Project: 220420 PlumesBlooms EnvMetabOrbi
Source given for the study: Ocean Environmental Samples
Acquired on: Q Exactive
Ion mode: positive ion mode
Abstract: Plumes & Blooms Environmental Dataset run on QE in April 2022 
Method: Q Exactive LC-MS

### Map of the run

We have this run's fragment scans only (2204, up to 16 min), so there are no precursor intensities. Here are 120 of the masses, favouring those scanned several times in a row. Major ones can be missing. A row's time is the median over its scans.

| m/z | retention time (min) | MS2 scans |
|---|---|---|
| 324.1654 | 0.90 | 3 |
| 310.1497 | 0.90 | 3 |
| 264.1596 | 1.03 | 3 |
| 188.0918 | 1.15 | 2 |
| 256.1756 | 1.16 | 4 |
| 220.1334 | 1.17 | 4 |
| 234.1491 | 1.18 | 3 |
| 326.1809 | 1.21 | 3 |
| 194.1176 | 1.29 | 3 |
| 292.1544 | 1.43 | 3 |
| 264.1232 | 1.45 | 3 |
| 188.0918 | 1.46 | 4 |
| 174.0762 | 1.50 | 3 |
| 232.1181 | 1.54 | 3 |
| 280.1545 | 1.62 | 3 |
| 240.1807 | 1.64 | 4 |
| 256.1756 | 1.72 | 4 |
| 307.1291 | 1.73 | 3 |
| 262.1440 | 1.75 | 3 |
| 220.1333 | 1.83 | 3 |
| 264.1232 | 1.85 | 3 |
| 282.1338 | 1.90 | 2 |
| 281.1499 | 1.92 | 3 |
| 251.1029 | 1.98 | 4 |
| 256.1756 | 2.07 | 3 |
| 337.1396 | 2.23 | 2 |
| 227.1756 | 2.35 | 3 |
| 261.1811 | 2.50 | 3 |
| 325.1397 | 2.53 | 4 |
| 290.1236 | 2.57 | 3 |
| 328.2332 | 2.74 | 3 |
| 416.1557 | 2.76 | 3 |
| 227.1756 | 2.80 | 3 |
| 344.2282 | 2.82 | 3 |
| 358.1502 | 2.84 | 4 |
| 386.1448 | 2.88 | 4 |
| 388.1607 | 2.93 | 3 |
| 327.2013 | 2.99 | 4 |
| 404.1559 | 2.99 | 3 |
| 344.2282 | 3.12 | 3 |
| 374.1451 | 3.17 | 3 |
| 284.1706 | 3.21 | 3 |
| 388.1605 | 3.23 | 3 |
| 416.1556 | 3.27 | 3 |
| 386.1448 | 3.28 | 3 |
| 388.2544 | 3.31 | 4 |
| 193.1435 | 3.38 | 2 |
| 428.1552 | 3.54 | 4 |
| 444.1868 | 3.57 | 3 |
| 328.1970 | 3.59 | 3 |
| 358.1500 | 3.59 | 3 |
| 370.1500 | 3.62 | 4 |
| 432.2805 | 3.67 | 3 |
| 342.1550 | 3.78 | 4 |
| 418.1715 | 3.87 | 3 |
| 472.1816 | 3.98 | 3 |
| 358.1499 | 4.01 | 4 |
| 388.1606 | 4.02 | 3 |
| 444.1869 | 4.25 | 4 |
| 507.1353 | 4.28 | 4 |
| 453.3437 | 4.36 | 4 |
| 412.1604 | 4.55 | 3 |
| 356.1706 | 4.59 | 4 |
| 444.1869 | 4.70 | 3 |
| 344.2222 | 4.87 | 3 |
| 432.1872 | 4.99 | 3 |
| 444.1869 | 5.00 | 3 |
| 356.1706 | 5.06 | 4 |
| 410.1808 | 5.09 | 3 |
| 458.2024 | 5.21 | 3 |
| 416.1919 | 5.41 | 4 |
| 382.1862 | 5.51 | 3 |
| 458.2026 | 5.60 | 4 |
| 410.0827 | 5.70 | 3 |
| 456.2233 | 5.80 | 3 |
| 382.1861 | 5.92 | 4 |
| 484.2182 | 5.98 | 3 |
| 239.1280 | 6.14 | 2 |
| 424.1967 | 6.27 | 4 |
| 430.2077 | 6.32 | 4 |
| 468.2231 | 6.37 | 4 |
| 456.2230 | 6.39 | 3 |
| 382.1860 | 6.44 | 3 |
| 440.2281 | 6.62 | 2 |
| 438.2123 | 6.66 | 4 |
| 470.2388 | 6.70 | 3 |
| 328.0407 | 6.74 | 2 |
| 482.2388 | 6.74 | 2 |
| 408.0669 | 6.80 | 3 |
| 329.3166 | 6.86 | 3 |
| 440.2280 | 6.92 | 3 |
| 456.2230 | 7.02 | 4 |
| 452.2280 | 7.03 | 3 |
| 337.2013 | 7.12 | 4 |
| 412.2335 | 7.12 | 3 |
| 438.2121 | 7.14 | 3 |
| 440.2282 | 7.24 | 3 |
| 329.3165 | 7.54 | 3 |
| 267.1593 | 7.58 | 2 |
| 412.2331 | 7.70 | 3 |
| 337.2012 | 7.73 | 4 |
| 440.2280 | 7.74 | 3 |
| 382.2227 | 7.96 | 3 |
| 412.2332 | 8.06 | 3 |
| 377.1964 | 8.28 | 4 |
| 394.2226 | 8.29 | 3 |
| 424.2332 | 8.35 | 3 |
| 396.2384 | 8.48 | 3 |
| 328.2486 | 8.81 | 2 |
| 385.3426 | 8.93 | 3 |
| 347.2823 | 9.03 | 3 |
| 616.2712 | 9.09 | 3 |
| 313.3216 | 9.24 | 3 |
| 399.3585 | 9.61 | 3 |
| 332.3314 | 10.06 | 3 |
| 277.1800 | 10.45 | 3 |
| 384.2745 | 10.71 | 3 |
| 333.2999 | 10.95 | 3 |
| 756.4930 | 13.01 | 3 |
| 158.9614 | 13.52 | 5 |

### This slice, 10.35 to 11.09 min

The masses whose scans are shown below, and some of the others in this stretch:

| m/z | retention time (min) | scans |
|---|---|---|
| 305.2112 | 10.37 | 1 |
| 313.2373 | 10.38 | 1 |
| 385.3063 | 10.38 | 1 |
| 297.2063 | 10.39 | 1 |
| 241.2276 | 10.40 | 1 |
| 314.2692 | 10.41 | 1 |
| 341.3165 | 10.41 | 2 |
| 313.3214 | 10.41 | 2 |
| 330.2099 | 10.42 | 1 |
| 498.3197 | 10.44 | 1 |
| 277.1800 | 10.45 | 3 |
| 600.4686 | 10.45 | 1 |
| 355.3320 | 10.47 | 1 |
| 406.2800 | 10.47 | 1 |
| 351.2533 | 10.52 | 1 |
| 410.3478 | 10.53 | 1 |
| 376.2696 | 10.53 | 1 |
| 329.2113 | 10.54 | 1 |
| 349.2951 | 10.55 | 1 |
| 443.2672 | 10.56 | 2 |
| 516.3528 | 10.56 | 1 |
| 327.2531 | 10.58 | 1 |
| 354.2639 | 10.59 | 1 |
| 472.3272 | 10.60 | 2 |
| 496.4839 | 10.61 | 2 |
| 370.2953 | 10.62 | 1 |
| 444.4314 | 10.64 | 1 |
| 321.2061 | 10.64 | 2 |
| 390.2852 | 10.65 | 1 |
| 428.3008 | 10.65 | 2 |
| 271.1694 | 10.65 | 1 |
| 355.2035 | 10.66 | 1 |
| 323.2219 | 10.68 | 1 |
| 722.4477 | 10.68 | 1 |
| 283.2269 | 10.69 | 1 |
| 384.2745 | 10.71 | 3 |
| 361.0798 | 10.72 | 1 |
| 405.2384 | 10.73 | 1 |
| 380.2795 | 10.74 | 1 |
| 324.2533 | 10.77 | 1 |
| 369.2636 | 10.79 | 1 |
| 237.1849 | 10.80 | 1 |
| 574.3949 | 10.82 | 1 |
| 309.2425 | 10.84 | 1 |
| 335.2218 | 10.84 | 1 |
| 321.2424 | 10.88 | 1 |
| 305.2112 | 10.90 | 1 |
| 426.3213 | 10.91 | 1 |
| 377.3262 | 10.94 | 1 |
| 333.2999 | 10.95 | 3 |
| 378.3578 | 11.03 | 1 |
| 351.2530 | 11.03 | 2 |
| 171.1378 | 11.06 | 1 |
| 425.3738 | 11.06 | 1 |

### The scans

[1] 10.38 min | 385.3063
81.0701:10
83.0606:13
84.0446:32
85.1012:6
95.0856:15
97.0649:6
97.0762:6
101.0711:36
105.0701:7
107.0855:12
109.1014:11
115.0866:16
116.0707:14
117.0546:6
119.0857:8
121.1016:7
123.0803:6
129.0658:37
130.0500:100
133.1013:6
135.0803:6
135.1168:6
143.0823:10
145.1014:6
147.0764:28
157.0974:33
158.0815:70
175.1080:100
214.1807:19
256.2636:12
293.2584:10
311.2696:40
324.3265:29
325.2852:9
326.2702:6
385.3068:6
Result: [M+H]+ of C21H40N2O4; probably Gln-C16:0, CCCCCCCCCCCCCCCC(=O)NC(CCC(N)=O)C(=O)O or a near isomer. Estimated probability 0.74.
Fragment ions: m/z 81.0701 C6H9+; m/z 83.0606 C4H7N2+; m/z 84.0446 C4H6NO+; m/z 85.1012 C6H13+; m/z 95.0856 C7H11+; m/z 97.0649 C6H9O+; m/z 97.0762 C5H9N2+; m/z 101.0711 C4H9N2O+; m/z 105.0701 C8H9+; m/z 107.0855 C8H11+; m/z 109.1014 C8H13+; m/z 115.0866 C5H11N2O+; m/z 116.0707 C5H10NO2+; m/z 117.0546 C5H9O3+; m/z 119.0857 C9H11+; m/z 121.1016 C9H13+; m/z 123.0803 C8H11O+; m/z 129.0658 C5H9N2O2+; m/z 130.0500 C5H8NO3+; m/z 133.1013 C10H13+; m/z 135.0803 C9H11O+; m/z 135.1168 C10H15+; m/z 143.0823 C6H11N2O2+; m/z 145.1014 C11H13+; m/z 147.0764 C5H11N2O3+; m/z 157.0974 C7H13N2O2+; m/z 158.0815 C7H12NO3+; m/z 175.1080 C7H15N2O3+; m/z 214.1807 C12H24NO2+; m/z 256.2636 C16H34NO+; m/z 293.2584 C18H33N2O+; m/z 311.2696 C18H35N2O2+; m/z 325.2852 C19H37N2O2+; m/z 326.2702 C19H36NO3+; m/z 385.3068 C21H41N2O4+ (precursor)

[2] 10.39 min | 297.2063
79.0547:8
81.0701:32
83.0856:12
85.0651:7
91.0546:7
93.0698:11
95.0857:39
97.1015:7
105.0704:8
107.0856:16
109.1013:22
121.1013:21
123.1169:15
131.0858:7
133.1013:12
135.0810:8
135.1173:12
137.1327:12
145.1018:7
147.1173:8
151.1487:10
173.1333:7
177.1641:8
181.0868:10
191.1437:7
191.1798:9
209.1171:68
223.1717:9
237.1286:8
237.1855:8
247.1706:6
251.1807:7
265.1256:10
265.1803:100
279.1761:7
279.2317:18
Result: Ion formula probably C17H29O4+. Estimated probability 0.84.
Fragment ions: m/z 79.0547 C6H7+; m/z 81.0701 C6H9+; m/z 83.0856 C6H11+; m/z 85.0651 C5H9O+; m/z 91.0546 C7H7+; m/z 93.0698 C7H9+; m/z 95.0857 C7H11+; m/z 97.1015 C7H13+; m/z 105.0704 C8H9+; m/z 107.0856 C8H11+; m/z 109.1013 C8H13+; m/z 121.1013 C9H13+; m/z 123.1169 C9H15+; m/z 131.0858 C10H11+; m/z 133.1013 C10H13+; m/z 135.0810 C9H11O+; m/z 135.1173 C10H15+; m/z 137.1327 C10H17+; m/z 145.1018 C11H13+; m/z 147.1173 C11H15+; m/z 151.1487 C11H19+; m/z 177.1641 C13H21+; m/z 181.0868 C10H13O3+; m/z 191.1437 C13H19O+; m/z 191.1798 C14H23+; m/z 209.1171 C12H17O3+; m/z 237.1855 C15H25O2+; m/z 265.1803 C16H25O3+

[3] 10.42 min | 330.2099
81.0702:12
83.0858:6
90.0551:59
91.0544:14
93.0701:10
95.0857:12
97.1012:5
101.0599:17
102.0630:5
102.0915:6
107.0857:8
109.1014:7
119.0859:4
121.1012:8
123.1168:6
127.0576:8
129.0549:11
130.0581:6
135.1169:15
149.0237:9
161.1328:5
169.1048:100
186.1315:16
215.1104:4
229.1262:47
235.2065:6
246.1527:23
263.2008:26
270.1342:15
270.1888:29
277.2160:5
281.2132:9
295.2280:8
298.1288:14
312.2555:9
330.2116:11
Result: C17H32NO3S+; most likely C17H31NO3S as [M+H]+. No structure assigned. Estimated probability 0.89.
Fragment ions: m/z 81.0702 C6H9+; m/z 83.0858 C6H11+; m/z 90.0551 C3H8NO2+; m/z 91.0544 C7H7+; m/z 93.0701 C7H9+; m/z 95.0857 C7H11+; m/z 97.1012 C7H13+; m/z 101.0599 C5H9O2+; m/z 102.0915 C5H12NO+; m/z 107.0857 C8H11+; m/z 109.1014 C8H13+; m/z 119.0859 C9H11+; m/z 121.1012 C9H13+; m/z 123.1168 C9H15+; m/z 127.0576 C7H11S+; m/z 129.0549 C6H9O3+; m/z 135.1169 C10H15+; m/z 161.1328 C12H17+; m/z 169.1048 C10H17S+; m/z 186.1315 C10H20NS+; m/z 215.1104 C11H19O2S+; m/z 229.1262 C12H21O2S+; m/z 235.2065 C16H27O+; m/z 246.1527 C12H24NO2S+; m/z 263.2008 C17H27O2+; m/z 270.1888 C15H28NOS+; m/z 330.2116 C17H32NO3S+ (precursor)

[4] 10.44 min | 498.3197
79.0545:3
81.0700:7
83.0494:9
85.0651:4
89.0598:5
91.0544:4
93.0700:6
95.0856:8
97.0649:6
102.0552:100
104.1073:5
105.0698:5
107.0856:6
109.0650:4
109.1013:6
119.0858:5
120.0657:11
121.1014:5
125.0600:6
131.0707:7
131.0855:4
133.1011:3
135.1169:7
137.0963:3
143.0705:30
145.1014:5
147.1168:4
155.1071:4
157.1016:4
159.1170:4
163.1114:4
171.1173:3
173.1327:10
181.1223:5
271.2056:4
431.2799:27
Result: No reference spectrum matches. Formula candidates: C23H49NO8P+, score 0.55. If right, neutral C23H48NO8P, [M+H]+. Under C23H49NO8P+: fragments: 181.1223 C11H17O2+, 173.1327 C13H17+, 145.1014 C11H13+, 143.0705 C7H11O3+, 135.1169 C10H15+, 131.0707 C6H11O3+, 125.0600 C7H9O2+, 121.1014 C9H13+, 120.0657 C4H10NO3+, 119.0858 C9H11+, 109.1013 C8H13+, 109.0650 C7H9O+, 107.0856 C8H11+, 105.0698 C8H9+, 104.1073 C5H14NO+, 102.0552 C4H8NO2+, 97.0649 C6H9O+, 95.0856 C7H11+, 93.0700 C7H9+, 89.0598 C4H9O2+, 83.0494 C5H7O+, 81.0700 C6H9+.

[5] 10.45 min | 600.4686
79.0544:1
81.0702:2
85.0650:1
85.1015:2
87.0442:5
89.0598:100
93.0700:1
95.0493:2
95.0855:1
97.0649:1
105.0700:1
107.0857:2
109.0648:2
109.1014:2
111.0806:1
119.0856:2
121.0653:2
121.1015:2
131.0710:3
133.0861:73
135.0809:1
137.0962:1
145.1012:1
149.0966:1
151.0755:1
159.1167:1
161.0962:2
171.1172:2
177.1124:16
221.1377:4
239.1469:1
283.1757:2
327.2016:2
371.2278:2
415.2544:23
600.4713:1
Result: [M+NH4]+ of C30H62O10; probably Polidocanol, CCCCCCCCCCCCOCCOCCOCCOCCOCCOCCOCCOCCOCCO or a near isomer. Estimated probability 0.85.
Fragment ions: m/z 87.0442 C4H7O2+; m/z 89.0598 C4H9O2+; m/z 133.0861 C6H13O3+; m/z 177.1124 C8H17O4+; m/z 221.1377 C10H21O5+; m/z 415.2544 C18H39O10+; m/z 600.4713 C30H66NO10+ (precursor)

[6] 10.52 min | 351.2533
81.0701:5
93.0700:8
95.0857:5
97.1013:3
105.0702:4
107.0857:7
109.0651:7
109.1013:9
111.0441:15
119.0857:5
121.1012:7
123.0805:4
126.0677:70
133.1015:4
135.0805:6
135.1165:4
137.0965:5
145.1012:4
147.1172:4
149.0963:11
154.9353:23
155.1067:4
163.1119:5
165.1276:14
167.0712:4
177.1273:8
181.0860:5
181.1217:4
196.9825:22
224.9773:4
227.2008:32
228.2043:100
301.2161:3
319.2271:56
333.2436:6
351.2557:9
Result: C21H35O4+; most likely C21H34O4 as [M+H]+. No structure assigned. Estimated probability 0.83.
Fragment ions: m/z 81.0701 C6H9+; m/z 93.0700 C7H9+; m/z 95.0857 C7H11+; m/z 105.0702 C8H9+; m/z 107.0857 C8H11+; m/z 109.0651 C7H9O+; m/z 109.1013 C8H13+; m/z 111.0441 C6H7O2+; m/z 119.0857 C9H11+; m/z 121.1012 C9H13+; m/z 123.0805 C8H11O+; m/z 135.0805 C9H11O+; m/z 135.1165 C10H15+; m/z 137.0965 C9H13O+; m/z 149.0963 C10H13O+; m/z 163.1119 C11H15O+; m/z 165.1276 C11H17O+; m/z 177.1273 C12H17O+; m/z 181.0860 C10H13O3+; m/z 227.2008 C14H27O2+; m/z 319.2271 C20H31O3+; m/z 333.2436 C21H33O3+; m/z 351.2557 C21H35O4+ (precursor)

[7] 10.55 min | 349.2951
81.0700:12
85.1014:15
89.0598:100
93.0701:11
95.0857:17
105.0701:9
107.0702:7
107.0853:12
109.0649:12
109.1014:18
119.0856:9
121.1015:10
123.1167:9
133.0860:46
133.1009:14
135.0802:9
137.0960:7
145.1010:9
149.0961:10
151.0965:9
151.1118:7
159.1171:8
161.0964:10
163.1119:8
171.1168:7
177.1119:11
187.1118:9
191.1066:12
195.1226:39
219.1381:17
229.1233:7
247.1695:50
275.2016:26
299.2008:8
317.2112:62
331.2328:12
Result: C19H41O5+; most likely C19H40O5 as [M+H]+. No structure assigned. A better scan would help confirm this. Estimated probability 0.92.
Fragment ions: m/z 81.0700 C6H9+; m/z 85.1014 C6H13+; m/z 93.0701 C7H9+; m/z 95.0857 C7H11+; m/z 105.0701 C8H9+; m/z 107.0702 C4H11O3+; m/z 107.0853 C8H11+; m/z 109.0649 C7H9O+; m/z 109.1014 C8H13+; m/z 119.0856 C9H11+; m/z 121.1015 C9H13+; m/z 123.1167 C9H15+; m/z 133.1009 C10H13+; m/z 135.0802 C9H11O+; m/z 137.0960 C9H13O+; m/z 145.1010 C11H13+; m/z 149.0961 C10H13O+; m/z 151.0965 C6H15O4+; m/z 151.1118 C10H15O+; m/z 159.1171 C12H15+; m/z 163.1119 C11H15O+; m/z 195.1226 C8H19O5+

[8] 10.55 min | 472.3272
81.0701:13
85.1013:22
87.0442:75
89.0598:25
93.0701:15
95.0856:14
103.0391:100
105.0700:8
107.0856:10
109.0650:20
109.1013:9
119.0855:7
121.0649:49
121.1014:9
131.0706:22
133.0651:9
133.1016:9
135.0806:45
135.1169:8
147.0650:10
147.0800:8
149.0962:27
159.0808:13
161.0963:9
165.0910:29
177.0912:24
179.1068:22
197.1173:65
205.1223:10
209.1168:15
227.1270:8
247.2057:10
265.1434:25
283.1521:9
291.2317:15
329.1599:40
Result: Tentatively CCCCCCCCCc1ccc(OCCOCCOCCOCCOCC(=O)O)cc1 or a related isomer (C25H42O7, [M+NH4]+). Estimated probability 0.52.
Fragment ions: m/z 81.0701 C6H9+; m/z 85.1013 C6H13+; m/z 87.0442 C4H7O2+; m/z 93.0701 C7H9+; m/z 95.0856 C7H11+; m/z 103.0391 C4H7O3+; m/z 105.0700 C8H9+; m/z 107.0856 C8H11+; m/z 109.0650 C7H9O+; m/z 109.1013 C8H13+; m/z 119.0855 C9H11+; m/z 121.0649 C8H9O+; m/z 121.1014 C9H13+; m/z 131.0706 C6H11O3+; m/z 133.0651 C9H9O+; m/z 133.1016 C10H13+; m/z 135.0806 C9H11O+; m/z 135.1169 C10H15+; m/z 147.0650 C6H11O4+; m/z 147.0800 C10H11O+; m/z 149.0962 C10H13O+; m/z 159.0808 C11H11O+; m/z 161.0963 C11H13O+; m/z 165.0910 C10H13O2+; m/z 177.0912 C11H13O2+; m/z 179.1068 C11H15O2+; m/z 197.1173 C11H17O3+; m/z 205.1223 C13H17O2+; m/z 209.1168 C12H17O3+; m/z 227.1270 C12H19O4+; m/z 247.2057 C17H27O+; m/z 291.2317 C19H31O2+; m/z 329.1599 C16H25O7+
Candidates for C25H42O7 [M+NH4]+, with the chance of each: CCCCCCCCCc1ccc(OCCOCCOCCOCCOCC(=O)O)cc1 (0.21); CCC(C)CCC(CC)c1ccc(OCCOCCOCCOCCOCC(=O)O)cc1 (0.09); CCCCCCC(C)(C)c1ccc(OCCOCCOCCOCCOCC(=O)O)cc1 (in silico) (0.05); not listed (0.65)

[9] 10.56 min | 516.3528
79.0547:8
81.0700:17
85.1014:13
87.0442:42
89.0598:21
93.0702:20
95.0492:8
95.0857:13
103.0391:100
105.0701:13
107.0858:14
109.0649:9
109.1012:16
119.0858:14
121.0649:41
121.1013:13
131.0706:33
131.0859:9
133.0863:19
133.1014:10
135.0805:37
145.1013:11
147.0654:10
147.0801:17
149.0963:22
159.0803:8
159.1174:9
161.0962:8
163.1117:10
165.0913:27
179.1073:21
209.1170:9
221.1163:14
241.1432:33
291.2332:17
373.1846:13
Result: Tentatively CCCCCCCCCc1ccc(OCCOCCOCCOCCOCCOCC(=O)O)cc1 or a related isomer (C27H46O8, [M+NH4]+). Estimated probability 0.52.
Fragment ions: m/z 79.0547 C6H7+; m/z 81.0700 C6H9+; m/z 85.1014 C6H13+; m/z 87.0442 C4H7O2+; m/z 93.0702 C7H9+; m/z 95.0492 C6H7O+; m/z 95.0857 C7H11+; m/z 103.0391 C4H7O3+; m/z 105.0701 C8H9+; m/z 107.0858 C8H11+; m/z 109.0649 C7H9O+; m/z 109.1012 C8H13+; m/z 119.0858 C9H11+; m/z 121.0649 C8H9O+; m/z 121.1013 C9H13+; m/z 131.0706 C6H11O3+; m/z 131.0859 C10H11+; m/z 133.1014 C10H13+; m/z 135.0805 C9H11O+; m/z 145.1013 C11H13+; m/z 147.0654 C6H11O4+; m/z 147.0801 C10H11O+; m/z 149.0963 C10H13O+; m/z 159.0803 C11H11O+; m/z 159.1174 C12H15+; m/z 161.0962 C11H13O+; m/z 163.1117 C11H15O+; m/z 165.0913 C10H13O2+; m/z 179.1073 C11H15O2+; m/z 209.1170 C12H17O3+; m/z 241.1432 C13H21O4+
Candidates for C27H46O8 [M+NH4]+, with the chance of each: CCCCCCCCCc1ccc(OCCOCCOCCOCCOCCOCC(=O)O)cc1 (0.42); CCC(C)CCC(CC)c1ccc(OCCOCCOCCOCCOCCOCC(=O)O)cc1 (0.08); not listed (0.50)

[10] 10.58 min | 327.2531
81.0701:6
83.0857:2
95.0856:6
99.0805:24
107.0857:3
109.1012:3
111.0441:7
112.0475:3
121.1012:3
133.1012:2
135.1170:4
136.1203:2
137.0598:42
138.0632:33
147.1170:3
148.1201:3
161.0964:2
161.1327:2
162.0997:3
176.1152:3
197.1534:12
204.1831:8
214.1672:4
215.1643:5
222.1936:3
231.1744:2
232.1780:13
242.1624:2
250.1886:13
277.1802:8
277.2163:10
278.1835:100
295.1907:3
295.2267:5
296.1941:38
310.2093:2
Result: Composition C19H35O4+; not identified further. A better scan would help confirm this. Some main peaks are unassigned, so the spectrum may be mixed.

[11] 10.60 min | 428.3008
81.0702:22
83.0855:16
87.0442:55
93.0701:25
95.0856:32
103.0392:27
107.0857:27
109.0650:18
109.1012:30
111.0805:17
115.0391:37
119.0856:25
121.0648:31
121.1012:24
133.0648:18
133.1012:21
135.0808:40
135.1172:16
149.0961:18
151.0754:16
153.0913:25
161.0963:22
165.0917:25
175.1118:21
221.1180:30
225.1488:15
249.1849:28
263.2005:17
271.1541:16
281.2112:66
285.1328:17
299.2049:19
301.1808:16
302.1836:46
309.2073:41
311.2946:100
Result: Ion formula probably C23H42NO6+. Estimated probability 0.82.
Fragment ions: m/z 81.0702 C6H9+; m/z 83.0855 C6H11+; m/z 87.0442 C4H7O2+; m/z 93.0701 C7H9+; m/z 95.0856 C7H11+; m/z 103.0392 C4H7O3+; m/z 107.0857 C8H11+; m/z 109.0650 C7H9O+; m/z 109.1012 C8H13+; m/z 111.0805 C7H11O+; m/z 115.0391 C5H7O3+; m/z 119.0856 C9H11+; m/z 121.0648 C8H9O+; m/z 121.1012 C9H13+; m/z 133.0648 C9H9O+; m/z 133.1012 C10H13+; m/z 135.0808 C9H11O+; m/z 135.1172 C10H15+; m/z 149.0961 C10H13O+; m/z 151.0754 C9H11O2+; m/z 153.0913 C9H13O2+; m/z 161.0963 C11H13O+; m/z 165.0917 C10H13O2+; m/z 175.1118 C12H15O+; m/z 221.1180 C13H17O3+; m/z 225.1488 C13H21O3+; m/z 249.1849 C16H25O2+; m/z 263.2005 C17H27O2+; m/z 271.1541 C14H23O5+; m/z 281.2112 C17H29O3+; m/z 285.1328 C14H21O6+; m/z 309.2073 C18H29O4+; m/z 311.2946 C20H39O2+

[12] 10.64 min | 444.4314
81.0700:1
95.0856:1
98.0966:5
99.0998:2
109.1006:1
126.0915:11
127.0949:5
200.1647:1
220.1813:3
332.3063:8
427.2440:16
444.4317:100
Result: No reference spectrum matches. No confident formula. Low-mass fragments fit 126.0915 C7H12NO+, 98.0966 C6H12N+, 81.0700 C6H9+.

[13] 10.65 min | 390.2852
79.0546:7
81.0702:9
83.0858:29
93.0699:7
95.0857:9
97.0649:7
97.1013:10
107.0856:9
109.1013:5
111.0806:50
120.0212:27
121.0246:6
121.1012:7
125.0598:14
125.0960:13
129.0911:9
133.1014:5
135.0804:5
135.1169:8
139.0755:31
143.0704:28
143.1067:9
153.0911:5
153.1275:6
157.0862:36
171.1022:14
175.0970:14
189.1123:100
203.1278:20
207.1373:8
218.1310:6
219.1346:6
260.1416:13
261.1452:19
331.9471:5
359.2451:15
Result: C20H40NO6+; most likely C20H36O6 as [M+NH4]+. No structure assigned. Estimated probability 0.87.
Fragment ions: m/z 79.0546 C6H7+; m/z 81.0702 C6H9+; m/z 83.0858 C6H11+; m/z 93.0699 C7H9+; m/z 95.0857 C7H11+; m/z 97.0649 C6H9O+; m/z 97.1013 C7H13+; m/z 107.0856 C8H11+; m/z 109.1013 C8H13+; m/z 111.0806 C7H11O+; m/z 120.0212 C7H4O2+•; m/z 121.1012 C9H13+; m/z 125.0598 C7H9O2+; m/z 125.0960 C8H13O+; m/z 129.0911 C7H13O2+; m/z 133.1014 C10H13+; m/z 135.0804 C9H11O+; m/z 135.1169 C10H15+; m/z 139.0755 C8H11O2+; m/z 143.0704 C7H11O3+; m/z 143.1067 C8H15O2+; m/z 153.0911 C9H13O2+; m/z 153.1275 C10H17O+; m/z 157.0862 C8H13O3+; m/z 171.1022 C9H15O3+; m/z 175.0970 C8H15O4+; m/z 189.1123 C9H17O4+; m/z 203.1278 C10H19O4+; m/z 207.1373 C13H19O2+

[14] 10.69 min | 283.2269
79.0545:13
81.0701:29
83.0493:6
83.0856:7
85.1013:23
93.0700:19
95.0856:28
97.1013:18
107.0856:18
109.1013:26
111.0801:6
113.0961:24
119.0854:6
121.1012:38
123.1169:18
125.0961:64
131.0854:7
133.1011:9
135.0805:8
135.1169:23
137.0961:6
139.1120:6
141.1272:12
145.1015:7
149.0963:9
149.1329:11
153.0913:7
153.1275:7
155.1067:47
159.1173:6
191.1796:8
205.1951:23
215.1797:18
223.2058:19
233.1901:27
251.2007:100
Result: Tentatively the lipid FA 16:2;O methyl ester (C17H30O3, [M+H]+). Estimated probability 0.83.
Fragment ions: m/z 79.0545 C6H7+; m/z 81.0701 C6H9+; m/z 83.0493 C5H7O+; m/z 83.0856 C6H11+; m/z 85.1013 C6H13+; m/z 93.0700 C7H9+; m/z 95.0856 C7H11+; m/z 97.1013 C7H13+; m/z 107.0856 C8H11+; m/z 109.1013 C8H13+; m/z 111.0801 C7H11O+; m/z 113.0961 C7H13O+; m/z 119.0854 C9H11+; m/z 121.1012 C9H13+; m/z 123.1169 C9H15+; m/z 125.0961 C8H13O+; m/z 131.0854 C10H11+; m/z 133.1011 C10H13+; m/z 135.0805 C9H11O+; m/z 135.1169 C10H15+; m/z 137.0961 C9H13O+; m/z 139.1120 C9H15O+; m/z 141.1272 C9H17O+; m/z 145.1015 C11H13+; m/z 149.0963 C10H13O+; m/z 149.1329 C11H17+; m/z 153.0913 C9H13O2+; m/z 153.1275 C10H17O+; m/z 155.1067 C9H15O2+; m/z 191.1796 C14H23+; m/z 205.1951 C15H25+; m/z 215.1797 C16H23+; m/z 223.2058 C15H27O+; m/z 233.1901 C16H25O+; m/z 251.2007 C16H27O2+

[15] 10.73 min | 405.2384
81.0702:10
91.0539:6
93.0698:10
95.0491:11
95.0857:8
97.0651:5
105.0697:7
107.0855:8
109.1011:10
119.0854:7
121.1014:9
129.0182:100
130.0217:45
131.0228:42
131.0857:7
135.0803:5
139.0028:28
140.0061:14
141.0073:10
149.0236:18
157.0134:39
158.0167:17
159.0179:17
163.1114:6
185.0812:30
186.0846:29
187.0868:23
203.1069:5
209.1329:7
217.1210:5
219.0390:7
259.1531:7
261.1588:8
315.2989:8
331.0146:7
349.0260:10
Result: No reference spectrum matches. No confident formula. Low-mass fragments fit 163.1114 C11H15O+, 157.0134 C6H5O5+, 135.0803 C9H11O+, 131.0857 C10H11+, 129.0182 C5H5O4+, 121.1014 C9H13+, 119.0854 C9H11+, 109.1011 C8H13+, 107.0855 C8H11+, 105.0697 C8H9+, 97.0651 C6H9O+, 95.0857 C7H11+, 95.0491 C6H7O+, 93.0698 C7H9+, 91.0539 C7H7+, 81.0702 C6H9+.

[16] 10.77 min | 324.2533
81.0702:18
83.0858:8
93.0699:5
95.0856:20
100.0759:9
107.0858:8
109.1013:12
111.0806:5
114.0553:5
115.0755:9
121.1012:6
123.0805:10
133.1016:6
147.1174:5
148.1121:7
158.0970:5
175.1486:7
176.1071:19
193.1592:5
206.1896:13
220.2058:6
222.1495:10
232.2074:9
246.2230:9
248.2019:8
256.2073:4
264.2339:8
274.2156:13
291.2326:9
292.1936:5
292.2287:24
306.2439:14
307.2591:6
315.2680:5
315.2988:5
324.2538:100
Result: Composition C19H34NO3+; not identified further. Estimated probability 0.99.
Fragment ions: m/z 81.0702 C6H9+; m/z 83.0858 C6H11+; m/z 93.0699 C7H9+; m/z 95.0856 C7H11+; m/z 100.0759 C5H10NO+; m/z 107.0858 C8H11+; m/z 109.1013 C8H13+; m/z 111.0806 C7H11O+; m/z 114.0553 C5H8NO2+; m/z 115.0755 C6H11O2+; m/z 121.1012 C9H13+; m/z 123.0805 C8H11O+; m/z 133.1016 C10H13+; m/z 147.1174 C11H15+; m/z 148.1121 C10H14N+; m/z 158.0970 C11H12N+; m/z 175.1486 C13H19+; m/z 176.1071 C11H14NO+; m/z 193.1592 C13H21O+; m/z 206.1896 C14H24N+; m/z 220.2058 C15H26N+; m/z 222.1495 C13H20NO2+; m/z 248.2019 C16H26NO+; m/z 306.2439 C19H32NO2+; m/z 324.2538 C19H34NO3+ (precursor)

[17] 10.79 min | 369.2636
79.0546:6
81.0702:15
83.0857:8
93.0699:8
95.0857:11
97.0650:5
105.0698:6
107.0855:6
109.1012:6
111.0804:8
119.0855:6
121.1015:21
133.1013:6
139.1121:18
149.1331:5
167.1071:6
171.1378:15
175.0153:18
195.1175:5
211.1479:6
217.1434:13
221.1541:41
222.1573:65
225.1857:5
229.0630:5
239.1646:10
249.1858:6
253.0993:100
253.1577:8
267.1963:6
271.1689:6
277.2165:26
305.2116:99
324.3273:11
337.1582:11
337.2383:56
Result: C21H37O5+; most likely C21H36O5 as [M+H]+. No structure assigned. Estimated probability 0.85.
Fragment ions: m/z 79.0546 C6H7+; m/z 81.0702 C6H9+; m/z 83.0857 C6H11+; m/z 93.0699 C7H9+; m/z 95.0857 C7H11+; m/z 97.0650 C6H9O+; m/z 105.0698 C8H9+; m/z 107.0855 C8H11+; m/z 109.1012 C8H13+; m/z 111.0804 C7H11O+; m/z 119.0855 C9H11+; m/z 121.1015 C9H13+; m/z 133.1013 C10H13+; m/z 139.1121 C9H15O+; m/z 149.1331 C11H17+; m/z 167.1071 C10H15O2+; m/z 171.1378 C10H19O2+; m/z 195.1175 C15H15+; m/z 217.1434 C11H21O4+; m/z 221.1541 C14H21O2+; m/z 225.1857 C14H25O2+; m/z 239.1646 C14H23O3+; m/z 249.1858 C16H25O2+; m/z 267.1963 C16H27O3+; m/z 271.1689 C18H23O2+; m/z 277.2165 C18H29O2+; m/z 305.2116 C19H29O3+; m/z 337.2383 C20H33O4+

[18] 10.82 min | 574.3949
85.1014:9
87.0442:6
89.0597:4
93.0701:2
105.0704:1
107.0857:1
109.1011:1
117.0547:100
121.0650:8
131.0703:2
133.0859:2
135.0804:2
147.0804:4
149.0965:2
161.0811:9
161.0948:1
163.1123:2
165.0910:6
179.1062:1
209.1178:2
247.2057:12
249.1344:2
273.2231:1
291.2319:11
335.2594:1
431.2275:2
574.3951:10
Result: Tentatively CCCCCCCCCc1ccc(OCCOCCOCCOCCOCCOCCOCC(=O)OC)cc1 or a related isomer (C30H52O9, [M+NH4]+). Estimated probability 0.53.
Fragment ions: m/z 85.1014 C6H13+; m/z 87.0442 C4H7O2+; m/z 89.0597 C4H9O2+; m/z 117.0547 C5H9O3+; m/z 121.0650 C8H9O+; m/z 147.0804 C10H11O+; m/z 161.0811 C7H13O4+; m/z 165.0910 C10H13O2+; m/z 247.2057 C17H27O+; m/z 291.2319 C19H31O2+; m/z 574.3951 C30H56NO9+ (precursor)
Candidates for C30H52O9 [M+NH4]+, with the chance of each: CCCCCCCCCc1ccc(OCCOCCOCCOCCOCCOCCOCC(=O)OC)cc1 (0.41); CCCCCCCCCc1ccc(OCCOCCOCCOCCOCCOCCOCCC(=O)O)cc1 (0.19); not listed (0.40)

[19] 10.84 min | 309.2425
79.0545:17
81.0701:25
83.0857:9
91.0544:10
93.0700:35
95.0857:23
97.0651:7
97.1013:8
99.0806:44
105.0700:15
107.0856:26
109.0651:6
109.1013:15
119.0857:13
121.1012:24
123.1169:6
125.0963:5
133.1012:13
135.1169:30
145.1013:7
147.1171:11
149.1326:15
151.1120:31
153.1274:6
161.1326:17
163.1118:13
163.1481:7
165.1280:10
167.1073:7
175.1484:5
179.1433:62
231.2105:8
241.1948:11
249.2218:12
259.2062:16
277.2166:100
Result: Tentatively the lipid FA 18:3;O methyl ester (C19H32O3, [M+H]+). Estimated probability 0.62.
Fragment ions: m/z 79.0545 C6H7+; m/z 81.0701 C6H9+; m/z 83.0857 C6H11+; m/z 91.0544 C7H7+; m/z 93.0700 C7H9+; m/z 95.0857 C7H11+; m/z 97.0651 C6H9O+; m/z 97.1013 C7H13+; m/z 99.0806 C6H11O+; m/z 105.0700 C8H9+; m/z 107.0856 C8H11+; m/z 109.0651 C7H9O+; m/z 109.1013 C8H13+; m/z 119.0857 C9H11+; m/z 121.1012 C9H13+; m/z 123.1169 C9H15+; m/z 125.0963 C8H13O+; m/z 133.1012 C10H13+; m/z 135.1169 C10H15+; m/z 145.1013 C11H13+; m/z 147.1171 C11H15+; m/z 149.1326 C11H17+; m/z 151.1120 C10H15O+; m/z 153.1274 C10H17O+; m/z 161.1326 C12H17+; m/z 163.1118 C11H15O+; m/z 163.1481 C12H19+; m/z 165.1280 C11H17O+; m/z 167.1073 C10H15O2+; m/z 175.1484 C13H19+; m/z 179.1433 C12H19O+; m/z 231.2105 C17H27+; m/z 241.1948 C18H25+; m/z 249.2218 C17H29O+; m/z 259.2062 C18H27O+; m/z 277.2166 C18H29O2+

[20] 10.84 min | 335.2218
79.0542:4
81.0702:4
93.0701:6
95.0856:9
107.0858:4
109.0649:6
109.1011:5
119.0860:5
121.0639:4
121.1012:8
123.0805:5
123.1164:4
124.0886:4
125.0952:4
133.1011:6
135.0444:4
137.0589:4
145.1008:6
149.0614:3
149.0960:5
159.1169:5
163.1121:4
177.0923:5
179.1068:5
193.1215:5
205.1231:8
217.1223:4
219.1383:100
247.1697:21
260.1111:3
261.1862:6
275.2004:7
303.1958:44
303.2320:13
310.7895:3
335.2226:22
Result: C20H31O4+; most likely C20H30O4 as [M+H]+. No structure assigned. Estimated probability 0.82.
Fragment ions: m/z 93.0701 C7H9+; m/z 95.0856 C7H11+; m/z 109.0649 C7H9O+; m/z 109.1011 C8H13+; m/z 119.0860 C9H11+; m/z 121.0639 C8H9O+; m/z 121.1012 C9H13+; m/z 123.0805 C8H11O+; m/z 133.1011 C10H13+; m/z 137.0589 C8H9O2+; m/z 145.1008 C11H13+; m/z 149.0960 C10H13O+; m/z 159.1169 C12H15+; m/z 179.1068 C11H15O2+; m/z 193.1215 C12H17O2+; m/z 205.1231 C13H17O2+; m/z 217.1223 C14H17O2+; m/z 219.1383 C14H19O2+; m/z 247.1697 C16H23O2+; m/z 275.2004 C18H27O2+; m/z 303.1958 C19H27O3+; m/z 335.2226 C20H31O4+ (precursor)

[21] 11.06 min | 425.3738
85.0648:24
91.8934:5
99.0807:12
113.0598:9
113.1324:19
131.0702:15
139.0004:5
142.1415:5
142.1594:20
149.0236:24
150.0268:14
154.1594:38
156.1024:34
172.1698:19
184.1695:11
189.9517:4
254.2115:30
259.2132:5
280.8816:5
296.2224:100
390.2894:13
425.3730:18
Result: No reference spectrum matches. Formula candidates: C25H49N2O3+, score 0.74. If right, neutral C25H48N2O3, [M+H]+. Under C25H49N2O3+: assigned ions: 296.2224 C17H30NO3+, 254.2115 C15H28NO2+, 184.1695 C11H22NO+, 172.1698 C10H22NO+, 156.1024 C8H14NO2+, 154.1594 C10H20N+, 142.1594 C9H20N+, 131.0702 C6H11O3+, 113.1324 C8H17+, 113.0598 C6H9O2+, 99.0807 C6H11O+, 85.0648 C5H9O+.

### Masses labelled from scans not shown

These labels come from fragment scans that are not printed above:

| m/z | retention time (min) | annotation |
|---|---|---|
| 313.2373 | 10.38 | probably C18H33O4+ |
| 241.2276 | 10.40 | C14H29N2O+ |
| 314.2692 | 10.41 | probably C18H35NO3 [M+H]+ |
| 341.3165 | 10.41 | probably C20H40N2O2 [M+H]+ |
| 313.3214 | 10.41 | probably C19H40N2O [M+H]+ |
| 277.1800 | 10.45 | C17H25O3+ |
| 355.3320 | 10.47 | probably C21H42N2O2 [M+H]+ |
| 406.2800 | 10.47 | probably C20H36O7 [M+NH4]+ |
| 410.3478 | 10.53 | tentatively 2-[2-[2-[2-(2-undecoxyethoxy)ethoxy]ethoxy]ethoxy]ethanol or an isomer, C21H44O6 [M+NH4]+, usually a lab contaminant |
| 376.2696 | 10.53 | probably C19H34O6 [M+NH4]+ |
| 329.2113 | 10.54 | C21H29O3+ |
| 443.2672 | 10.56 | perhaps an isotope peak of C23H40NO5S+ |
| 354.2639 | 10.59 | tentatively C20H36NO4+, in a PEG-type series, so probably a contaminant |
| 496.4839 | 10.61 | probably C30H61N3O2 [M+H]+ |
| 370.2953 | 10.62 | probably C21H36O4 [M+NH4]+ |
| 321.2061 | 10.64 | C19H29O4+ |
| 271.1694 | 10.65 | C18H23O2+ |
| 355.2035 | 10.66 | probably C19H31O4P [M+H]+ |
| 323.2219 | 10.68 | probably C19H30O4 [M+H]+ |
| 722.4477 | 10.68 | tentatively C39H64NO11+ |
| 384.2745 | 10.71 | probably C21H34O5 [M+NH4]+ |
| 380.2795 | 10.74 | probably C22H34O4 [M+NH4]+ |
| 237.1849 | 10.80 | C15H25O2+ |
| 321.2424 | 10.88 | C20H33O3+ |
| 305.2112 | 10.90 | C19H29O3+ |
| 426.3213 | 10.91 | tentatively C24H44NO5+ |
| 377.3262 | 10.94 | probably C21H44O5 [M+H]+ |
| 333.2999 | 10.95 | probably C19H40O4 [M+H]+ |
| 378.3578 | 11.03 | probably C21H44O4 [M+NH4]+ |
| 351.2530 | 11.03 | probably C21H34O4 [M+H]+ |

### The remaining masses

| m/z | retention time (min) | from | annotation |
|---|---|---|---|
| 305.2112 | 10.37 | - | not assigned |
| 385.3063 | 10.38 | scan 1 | likely Gln-C16:0 or an isomer, C21H40N2O4 [M+H]+ |
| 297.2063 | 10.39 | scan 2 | tentatively C17H29O4+ |
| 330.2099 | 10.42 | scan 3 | probably C17H31NO3S [M+H]+ |
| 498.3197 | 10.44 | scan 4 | not assigned |
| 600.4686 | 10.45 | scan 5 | likely Polidocanol or an isomer, C30H62O10 [M+NH4]+, usually a lab contaminant |
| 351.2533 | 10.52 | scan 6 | probably C21H34O4 [M+H]+ |
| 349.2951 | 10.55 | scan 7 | probably C19H40O5 [M+H]+ |
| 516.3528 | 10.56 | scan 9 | tentatively CCCCCCCCCc1ccc(OCCOCCOCCOCCOCCOCC(=O)O)cc1 or an isomer, C27H46O8 [M+NH4]+, usually a lab contaminant |
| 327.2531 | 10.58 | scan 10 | probably C19H35O4+ (the spectrum may be mixed) |
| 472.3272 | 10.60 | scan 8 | tentatively CCCCCCCCCc1ccc(OCCOCCOCCOCCOCC(=O)O)cc1 or an isomer, C25H42O7 [M+NH4]+, usually a lab contaminant |
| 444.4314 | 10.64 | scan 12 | not assigned |
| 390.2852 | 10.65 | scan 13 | probably C20H36O6 [M+NH4]+ |
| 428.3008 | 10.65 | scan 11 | tentatively C23H42NO6+ |
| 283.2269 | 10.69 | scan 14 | tentatively FA 16:2;O methyl ester, C17H30O3 [M+H]+ |
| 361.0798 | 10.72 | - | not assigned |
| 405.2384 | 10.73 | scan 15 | not assigned |
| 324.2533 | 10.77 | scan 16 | C19H34NO3+ |
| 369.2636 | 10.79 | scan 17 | probably C21H36O5 [M+H]+ |
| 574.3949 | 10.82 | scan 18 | tentatively CCCCCCCCCc1ccc(OCCOCCOCCOCCOCCOCCOCC(=O)OC)cc1 or an isomer, C30H52O9 [M+NH4]+, usually a lab contaminant |
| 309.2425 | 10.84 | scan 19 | tentatively FA 18:3;O methyl ester, C19H32O3 [M+H]+ |
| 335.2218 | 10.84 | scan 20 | probably C20H30O4 [M+H]+ |
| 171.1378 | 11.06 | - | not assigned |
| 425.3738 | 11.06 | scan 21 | not assigned |